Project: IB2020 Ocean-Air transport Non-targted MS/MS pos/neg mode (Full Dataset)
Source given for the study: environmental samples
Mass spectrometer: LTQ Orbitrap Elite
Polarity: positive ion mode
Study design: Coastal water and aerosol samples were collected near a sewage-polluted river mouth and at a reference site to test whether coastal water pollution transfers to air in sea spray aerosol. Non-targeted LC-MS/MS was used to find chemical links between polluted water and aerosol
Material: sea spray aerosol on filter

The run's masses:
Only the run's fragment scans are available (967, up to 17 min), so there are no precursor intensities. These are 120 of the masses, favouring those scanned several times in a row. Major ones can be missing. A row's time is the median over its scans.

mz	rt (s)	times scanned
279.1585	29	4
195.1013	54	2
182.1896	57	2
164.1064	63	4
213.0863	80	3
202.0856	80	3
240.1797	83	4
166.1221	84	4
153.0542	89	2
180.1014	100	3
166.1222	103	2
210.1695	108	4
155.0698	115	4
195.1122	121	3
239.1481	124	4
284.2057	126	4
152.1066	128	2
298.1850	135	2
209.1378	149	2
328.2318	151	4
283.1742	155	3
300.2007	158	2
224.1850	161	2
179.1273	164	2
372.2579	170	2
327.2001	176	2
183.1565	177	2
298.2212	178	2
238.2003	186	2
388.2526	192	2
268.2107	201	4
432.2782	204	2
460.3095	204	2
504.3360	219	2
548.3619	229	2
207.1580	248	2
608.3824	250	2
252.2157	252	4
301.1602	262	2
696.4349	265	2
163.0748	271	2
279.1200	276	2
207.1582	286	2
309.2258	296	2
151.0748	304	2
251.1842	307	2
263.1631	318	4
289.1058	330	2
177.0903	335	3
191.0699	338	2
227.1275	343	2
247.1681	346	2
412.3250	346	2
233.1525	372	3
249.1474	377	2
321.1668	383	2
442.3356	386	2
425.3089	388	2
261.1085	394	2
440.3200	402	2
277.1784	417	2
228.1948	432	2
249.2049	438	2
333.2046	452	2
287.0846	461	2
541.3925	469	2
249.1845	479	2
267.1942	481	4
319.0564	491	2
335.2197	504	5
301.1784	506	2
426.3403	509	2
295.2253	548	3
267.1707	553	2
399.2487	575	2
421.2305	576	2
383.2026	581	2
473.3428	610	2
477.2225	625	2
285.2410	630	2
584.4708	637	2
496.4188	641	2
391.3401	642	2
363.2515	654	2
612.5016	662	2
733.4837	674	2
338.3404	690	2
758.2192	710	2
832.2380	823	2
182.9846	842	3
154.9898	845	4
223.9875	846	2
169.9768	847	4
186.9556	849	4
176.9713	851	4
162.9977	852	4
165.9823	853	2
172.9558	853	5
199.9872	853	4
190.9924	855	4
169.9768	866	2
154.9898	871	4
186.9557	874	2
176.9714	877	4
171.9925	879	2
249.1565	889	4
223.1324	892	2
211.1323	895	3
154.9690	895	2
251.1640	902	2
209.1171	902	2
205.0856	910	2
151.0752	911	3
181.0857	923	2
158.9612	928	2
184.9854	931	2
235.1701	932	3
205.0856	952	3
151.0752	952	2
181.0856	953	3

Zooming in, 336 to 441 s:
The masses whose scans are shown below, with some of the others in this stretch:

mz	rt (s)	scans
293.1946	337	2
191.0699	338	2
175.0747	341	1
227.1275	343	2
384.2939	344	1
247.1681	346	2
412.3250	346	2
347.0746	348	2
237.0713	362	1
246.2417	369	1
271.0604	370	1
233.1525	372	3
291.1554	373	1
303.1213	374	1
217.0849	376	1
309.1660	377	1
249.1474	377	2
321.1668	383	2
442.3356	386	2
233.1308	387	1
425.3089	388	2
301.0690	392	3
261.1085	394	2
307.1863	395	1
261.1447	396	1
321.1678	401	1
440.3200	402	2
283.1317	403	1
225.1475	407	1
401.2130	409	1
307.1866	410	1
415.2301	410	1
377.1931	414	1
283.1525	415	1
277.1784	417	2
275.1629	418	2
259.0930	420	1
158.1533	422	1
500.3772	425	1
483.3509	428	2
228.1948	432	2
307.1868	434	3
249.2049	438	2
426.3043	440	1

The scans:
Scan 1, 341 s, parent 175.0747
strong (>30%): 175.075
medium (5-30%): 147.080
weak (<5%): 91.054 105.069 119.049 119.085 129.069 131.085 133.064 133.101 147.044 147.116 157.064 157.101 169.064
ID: Composition C11H11O2+; not identified further.
Peaks:
- 91.054: C7H7+ (loss of C4H4O2)
- 105.069: C8H9+ (loss of C3H2O2)
- 119.049: C8H7O+ (loss of C3H4O)
- 119.085: C9H11+ (loss of C2O2)
- 129.069: C10H9+ (loss of CH2O2)
- 131.085: C10H11+ (loss of CO2)
- 133.064: C9H9O+ (loss of C2H2O)
- 147.044: C9H7O2+ (loss of C2H4)
- 147.080: C10H11O+ (loss of CO)
- 157.064: C11H9O+ (loss of H2O)
- 175.075: C11H11O2+ precursor

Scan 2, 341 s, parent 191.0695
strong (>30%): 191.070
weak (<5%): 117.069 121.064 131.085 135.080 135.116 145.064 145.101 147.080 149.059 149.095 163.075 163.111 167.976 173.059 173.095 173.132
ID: Tentative composition C11H11O3+.
Peaks:
- 117.069: C9H9+ (loss of C2H2O3)
- 121.064: C8H9O+ (loss of C3H2O2)
- 135.080: C9H11O+ (loss of C2O2)
- 145.064: C10H9O+ (loss of CH2O2)
- 147.080: C10H11O+ (loss of CO2)
- 149.059: C9H9O2+ (loss of C2H2O)
- 163.075: C10H11O2+ (loss of CO)
- 173.059: C11H9O2+ (loss of H2O)
- 191.070: C11H11O3+ precursor

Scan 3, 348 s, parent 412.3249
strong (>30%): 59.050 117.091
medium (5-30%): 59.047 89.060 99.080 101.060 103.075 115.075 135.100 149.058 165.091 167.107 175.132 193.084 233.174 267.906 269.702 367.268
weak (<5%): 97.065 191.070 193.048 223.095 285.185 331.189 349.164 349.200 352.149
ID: Ion C20H46NO7+, likely [M+NH4]+ of C20H42O7; structure open. Class: Organooxygen compounds.
Ranked candidates for C20H42O7 [M+NH4]+:
- CCOC(C)COC(C)COC(C)COC(C)COC(C)COC(C)CO (0.34)
- CCOCC(C)OCC(C)OCC(C)OCC(C)OCC(C)OCC(C)O (0.25)
- not listed (0.41)
Peaks:
- 89.060: C4H9O2+
- 97.065: C6H9O+
- 99.080: C6H11O+
- 101.060: C5H9O2+
- 103.075: C5H11O2+
- 115.075: C6H11O2+
- 117.091: C6H13O2+
- 135.100: C6H15O3+
- 149.058: C9H9O2+
- 165.091: C10H13O2+
- 167.107: C10H15O2+
- 175.132: C9H19O3+
- 367.268: C18H39O7+ (loss of C2H7N)

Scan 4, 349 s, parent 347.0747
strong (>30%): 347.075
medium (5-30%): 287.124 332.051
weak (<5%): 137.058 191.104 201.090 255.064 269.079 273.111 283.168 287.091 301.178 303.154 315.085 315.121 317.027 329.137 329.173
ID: Ion C17H15O8+, likely [M+H]+ of C17H14O8; structure open.

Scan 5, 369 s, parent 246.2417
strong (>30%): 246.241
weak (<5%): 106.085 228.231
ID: Composition C14H32NO2+; not identified further. Class: Fatty Acyls.
Peaks:
- 228.231: C14H30NO+ (loss of H2O)
- 246.241: C14H32NO2+ precursor

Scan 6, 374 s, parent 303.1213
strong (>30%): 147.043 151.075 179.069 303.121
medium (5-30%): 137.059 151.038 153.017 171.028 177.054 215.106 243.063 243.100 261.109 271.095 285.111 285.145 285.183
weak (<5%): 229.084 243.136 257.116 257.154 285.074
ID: Ion C17H19O5+, likely [M+H]+ of C17H18O5; structure open.
Ranked candidates for C17H18O5 [M+H]+:
- 1,2-bis(4-hydroxy-3-methoxyphenyl)propan-1-one, COc1cc(C(=O)C(C)c2ccc(O)c(OC)c2)ccc1O (0.17)
- not listed (0.83)
Peaks:
- 137.059: C8H9O2+
- 147.043: C9H7O2+
- 151.038: C8H7O3+
- 151.075: C9H11O2+
- 153.017: C7H5O4+
- 171.028: C7H7O5+
- 177.054: C10H9O3+
- 179.069: C10H11O3+
- 215.106: C14H15O2+ (loss of C3H4O3)
- 229.084: C14H13O3+ (loss of C3H6O2)
- 243.100: C15H15O3+ (loss of C2H4O2)
- 257.116: C16H17O3+ (loss of CH2O2)
- 271.095: C16H15O4+ (loss of CH4O)
- 285.111: C17H17O4+ (loss of H2O)
- 303.121: C17H19O5+ precursor

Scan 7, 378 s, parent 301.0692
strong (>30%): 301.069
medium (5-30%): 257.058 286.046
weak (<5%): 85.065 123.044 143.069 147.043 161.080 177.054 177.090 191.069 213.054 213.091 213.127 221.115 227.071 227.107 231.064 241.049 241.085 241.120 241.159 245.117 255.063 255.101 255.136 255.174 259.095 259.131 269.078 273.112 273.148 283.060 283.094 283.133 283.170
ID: Composition C16H13O6+; not identified further.

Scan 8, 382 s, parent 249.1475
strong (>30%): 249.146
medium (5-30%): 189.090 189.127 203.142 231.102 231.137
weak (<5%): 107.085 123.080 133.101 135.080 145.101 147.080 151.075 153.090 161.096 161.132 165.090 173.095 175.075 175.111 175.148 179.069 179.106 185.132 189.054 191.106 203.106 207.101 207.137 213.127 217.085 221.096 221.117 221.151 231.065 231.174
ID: Precursor loses H2O to 231.137, CH2O2 to 203.142, C2H6O to 203.106, C2H4O2 to 189.127. Fragments with one fitting formula: 161.132 C12H17+, 153.090 C9H13O2+, 151.075 C9H11O2+, 145.101 C11H13+, 135.080 C9H11O+, 133.101 C10H13+, 123.080 C8H11O+, 107.085 C8H11+. No formula scored well. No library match.

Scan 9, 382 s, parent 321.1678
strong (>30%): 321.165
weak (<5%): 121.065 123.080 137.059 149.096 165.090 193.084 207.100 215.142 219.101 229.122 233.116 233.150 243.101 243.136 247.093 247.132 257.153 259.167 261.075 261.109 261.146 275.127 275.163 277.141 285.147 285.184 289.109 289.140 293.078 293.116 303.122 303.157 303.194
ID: Precursor loses H2O to 303.157, CH2O2 to 275.163, C2H4O2 to 261.146, CH2O2 + H2O to 257.153. Fragments with one fitting formula: 165.090 C10H13O2+, 137.059 C8H9O2+, 123.080 C8H11O+, 121.065 C8H9O+. No formula scored well. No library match.

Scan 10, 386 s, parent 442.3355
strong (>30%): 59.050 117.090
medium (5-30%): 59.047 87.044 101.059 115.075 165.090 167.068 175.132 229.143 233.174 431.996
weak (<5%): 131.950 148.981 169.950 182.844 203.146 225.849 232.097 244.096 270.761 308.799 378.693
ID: Likely PPG (7), CC(O)COC(C)COC(C)COC(C)COC(C)COC(C)COC(C)CO or a close isomer (C21H44O8, [M+NH4]+). Class: Organooxygen compounds.
Ranked candidates for C21H44O8 [M+NH4]+:
- PPG (7), CC(O)COC(C)COC(C)COC(C)COC(C)COC(C)COC(C)CO (0.48)
- CC(O)COCC(C)OCC(C)OCC(C)OCC(C)OCC(C)OCC(C)O (0.06)
- not listed (0.46)
Peaks:
- 59.050: C3H7O+
- 87.044: C4H7O2+
- 101.059: C5H9O2+
- 115.075: C6H11O2+
- 117.090: C6H13O2+
- 165.090: C10H13O2+
- 175.132: C9H19O3+
- 229.143: C12H21O4+
- 233.174: C12H25O4+

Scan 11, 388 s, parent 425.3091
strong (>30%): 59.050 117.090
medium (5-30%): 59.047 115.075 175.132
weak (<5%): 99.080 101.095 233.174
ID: Comes out with scan 10, and the two masses fit one molecule, C21H44O8, as [M+NH4]+ there and [M+H]+ here. [M+H]+ of C21H44O8; best candidate, uncertain: PPG (7), CC(O)COC(C)COC(C)COC(C)COC(C)COC(C)COC(C)CO. Class: Organooxygen compounds.
Ranked candidates for C21H44O8 [M+H]+:
- PPG (7), CC(O)COC(C)COC(C)COC(C)COC(C)COC(C)COC(C)CO (0.67)
- not listed (0.33)
Peaks:
- 59.050: C3H7O+
- 99.080: C6H11O+
- 101.095: C6H13O+
- 115.075: C6H11O2+
- 117.090: C6H13O2+
- 175.132: C9H19O3+
- 233.174: C12H25O4+

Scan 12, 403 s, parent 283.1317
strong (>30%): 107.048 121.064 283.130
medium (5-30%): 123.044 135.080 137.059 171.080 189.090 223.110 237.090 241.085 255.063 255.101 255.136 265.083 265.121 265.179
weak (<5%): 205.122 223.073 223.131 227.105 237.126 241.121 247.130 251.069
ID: Composition C18H19O3+; not identified further.
Peaks:
- 107.048: C7H7O+
- 121.064: C8H9O+
- 123.044: C7H7O2+
- 135.080: C9H11O+
- 137.059: C8H9O2+
- 171.080: C12H11O+
- 189.090: C12H13O2+ (loss of C6H6O)
- 223.073: C15H11O2+ (loss of C3H8O)
- 223.110: C16H15O+ (loss of C2H4O2)
- 227.105: C15H15O2+ (loss of C3H4O)
- 237.090: C16H13O2+ (loss of C2H6O)
- 237.126: C17H17O+ (loss of CH2O2)
- 241.085: C15H13O3+ (loss of C3H6)
- 241.121: C16H17O2+ (loss of C2H2O)
- 255.101: C16H15O3+ (loss of C2H4)
- 255.136: C17H19O2+ (loss of CO)
- 265.121: C18H17O2+ (loss of H2O)
- 283.130: C18H19O3+ precursor

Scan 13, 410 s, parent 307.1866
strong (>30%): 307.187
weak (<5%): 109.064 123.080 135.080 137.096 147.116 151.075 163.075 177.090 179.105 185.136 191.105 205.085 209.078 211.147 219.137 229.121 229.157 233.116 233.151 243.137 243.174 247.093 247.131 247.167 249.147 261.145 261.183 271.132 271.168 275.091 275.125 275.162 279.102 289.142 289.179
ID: Tentative composition C16H28NaO4+. A better scan would help confirm this.

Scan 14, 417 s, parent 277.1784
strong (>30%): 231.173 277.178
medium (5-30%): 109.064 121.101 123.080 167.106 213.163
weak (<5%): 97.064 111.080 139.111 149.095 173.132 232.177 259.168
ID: [M+H]+ of C17H24O3; best candidate, uncertain: 13-Keto-8(14)-Podocarpen-18-oic acid, CC1(C(=O)O)CCCC2(C)C3CCC(=O)C=C3CCC12.
Ranked candidates for C17H24O3 [M+H]+:
- 13-Keto-8(14)-Podocarpen-18-oic acid, CC1(C(=O)O)CCCC2(C)C3CCC(=O)C=C3CCC12 (0.60)
- CC1(C(=O)O)CCC2C(CCC3=CC(=O)CCC32C)C1 (0.04)
- CC(C)=C1CC(C)(C(=O)O)C23CCCC12CC(=O)CC3 (0.03)
- not listed (0.33)
Peaks:
- 97.064: C6H9O+
- 109.064: C7H9O+
- 111.080: C7H11O+
- 121.101: C9H13+
- 123.080: C8H11O+
- 139.111: C9H15O+
- 149.095: C10H13O+
- 167.106: C10H15O2+
- 173.132: C13H17+
- 213.163: C16H21+ (loss of CH2O2 + H2O)
- 231.173: C16H23O+ (loss of CH2O2)
- 259.168: C17H23O2+ (loss of H2O)
- 277.178: C17H25O3+ precursor

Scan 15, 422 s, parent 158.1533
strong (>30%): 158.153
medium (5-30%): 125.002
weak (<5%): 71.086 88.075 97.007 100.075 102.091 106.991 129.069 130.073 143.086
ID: Ion C9H20NO+, likely [M+H]+ of C9H19NO; structure open.

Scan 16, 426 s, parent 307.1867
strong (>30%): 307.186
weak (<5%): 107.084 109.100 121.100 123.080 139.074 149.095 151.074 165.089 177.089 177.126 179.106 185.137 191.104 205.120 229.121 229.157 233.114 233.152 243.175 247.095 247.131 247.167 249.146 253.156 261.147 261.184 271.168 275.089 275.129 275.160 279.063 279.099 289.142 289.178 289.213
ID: Tentative composition C16H28NaO4+. Another ion of the same compound would help confirm this.

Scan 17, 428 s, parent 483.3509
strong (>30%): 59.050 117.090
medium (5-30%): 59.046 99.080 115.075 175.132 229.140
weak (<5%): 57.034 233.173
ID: [M+H]+ of C24H50O9; best candidate, uncertain: PPG (8), CC(O)COC(C)COC(C)COC(C)COC(C)COC(C)COC(C)COC(C)CO. Class: Organooxygen compounds.
Ranked candidates for C24H50O9 [M+H]+:
- PPG (8), CC(O)COC(C)COC(C)COC(C)COC(C)COC(C)COC(C)COC(C)CO (0.68)
- not listed (0.32)
Peaks:
- 57.034: C3H5O+
- 59.050: C3H7O+
- 99.080: C6H11O+
- 115.075: C6H11O2+
- 117.090: C6H13O2+
- 175.132: C9H19O3+
- 233.173: C12H25O4+

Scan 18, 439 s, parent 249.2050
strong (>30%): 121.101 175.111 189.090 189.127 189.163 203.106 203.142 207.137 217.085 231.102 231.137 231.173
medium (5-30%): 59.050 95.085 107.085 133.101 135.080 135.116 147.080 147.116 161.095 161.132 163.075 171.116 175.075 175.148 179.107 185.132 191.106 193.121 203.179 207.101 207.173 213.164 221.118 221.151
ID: Tentative composition C13H29O4+. The call may need more than this one scan.

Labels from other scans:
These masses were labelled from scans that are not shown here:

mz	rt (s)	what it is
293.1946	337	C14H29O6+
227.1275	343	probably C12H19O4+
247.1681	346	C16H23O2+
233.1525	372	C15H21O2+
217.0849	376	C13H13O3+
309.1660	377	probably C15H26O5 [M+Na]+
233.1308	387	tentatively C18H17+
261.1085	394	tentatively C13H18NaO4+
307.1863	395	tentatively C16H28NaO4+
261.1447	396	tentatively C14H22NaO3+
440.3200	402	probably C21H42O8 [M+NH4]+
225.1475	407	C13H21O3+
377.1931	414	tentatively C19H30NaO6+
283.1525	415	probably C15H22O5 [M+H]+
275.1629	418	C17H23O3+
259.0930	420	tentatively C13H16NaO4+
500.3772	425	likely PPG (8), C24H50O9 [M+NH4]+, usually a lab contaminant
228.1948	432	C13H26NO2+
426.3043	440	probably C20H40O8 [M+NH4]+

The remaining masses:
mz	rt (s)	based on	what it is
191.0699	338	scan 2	tentatively C11H11O3+
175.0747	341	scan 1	C11H11O2+
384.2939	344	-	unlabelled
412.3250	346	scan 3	probably C20H42O7 [M+NH4]+
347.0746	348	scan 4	probably C17H14O8 [M+H]+
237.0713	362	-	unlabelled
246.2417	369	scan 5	C14H32NO2+
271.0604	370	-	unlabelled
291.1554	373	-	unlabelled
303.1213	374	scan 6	probably C17H18O5 [M+H]+
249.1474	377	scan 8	unlabelled
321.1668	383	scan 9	unlabelled
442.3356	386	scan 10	likely PPG (7) or an isomer, C21H44O8 [M+NH4]+, usually a lab contaminant
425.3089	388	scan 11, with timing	probably [M+H]+ of the molecule that gives 442.3356 (likely PPG (7) or an isomer), usually a lab contaminant
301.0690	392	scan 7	probably C16H13O6+
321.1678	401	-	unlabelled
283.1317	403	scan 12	C18H19O3+
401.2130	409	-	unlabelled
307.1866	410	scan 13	tentatively C16H28NaO4+
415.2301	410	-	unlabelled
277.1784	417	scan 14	tentatively 13-Keto-8(14)-Podocarpen-18-oic acid, C17H24O3 [M+H]+
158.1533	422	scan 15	probably C9H19NO [M+H]+
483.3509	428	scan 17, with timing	probably [M+H]+ of the molecule that gives 500.3772 (likely PPG (8)), usually a lab contaminant
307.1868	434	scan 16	tentatively C16H28NaO4+
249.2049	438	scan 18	tentatively C13H29O4+

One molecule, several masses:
- At 386 s, 2 masses probably come from one molecule, likely PPG (7) or an isomer (C21H44O8), usually a lab contaminant: 442.3356 [M+NH4]+ and 425.3089 [M+H]+.
- At 425 s, 2 masses probably come from one molecule, likely PPG (8) (C24H50O9), usually a lab contaminant: 500.3772 [M+NH4]+ and 483.3509 [M+H]+.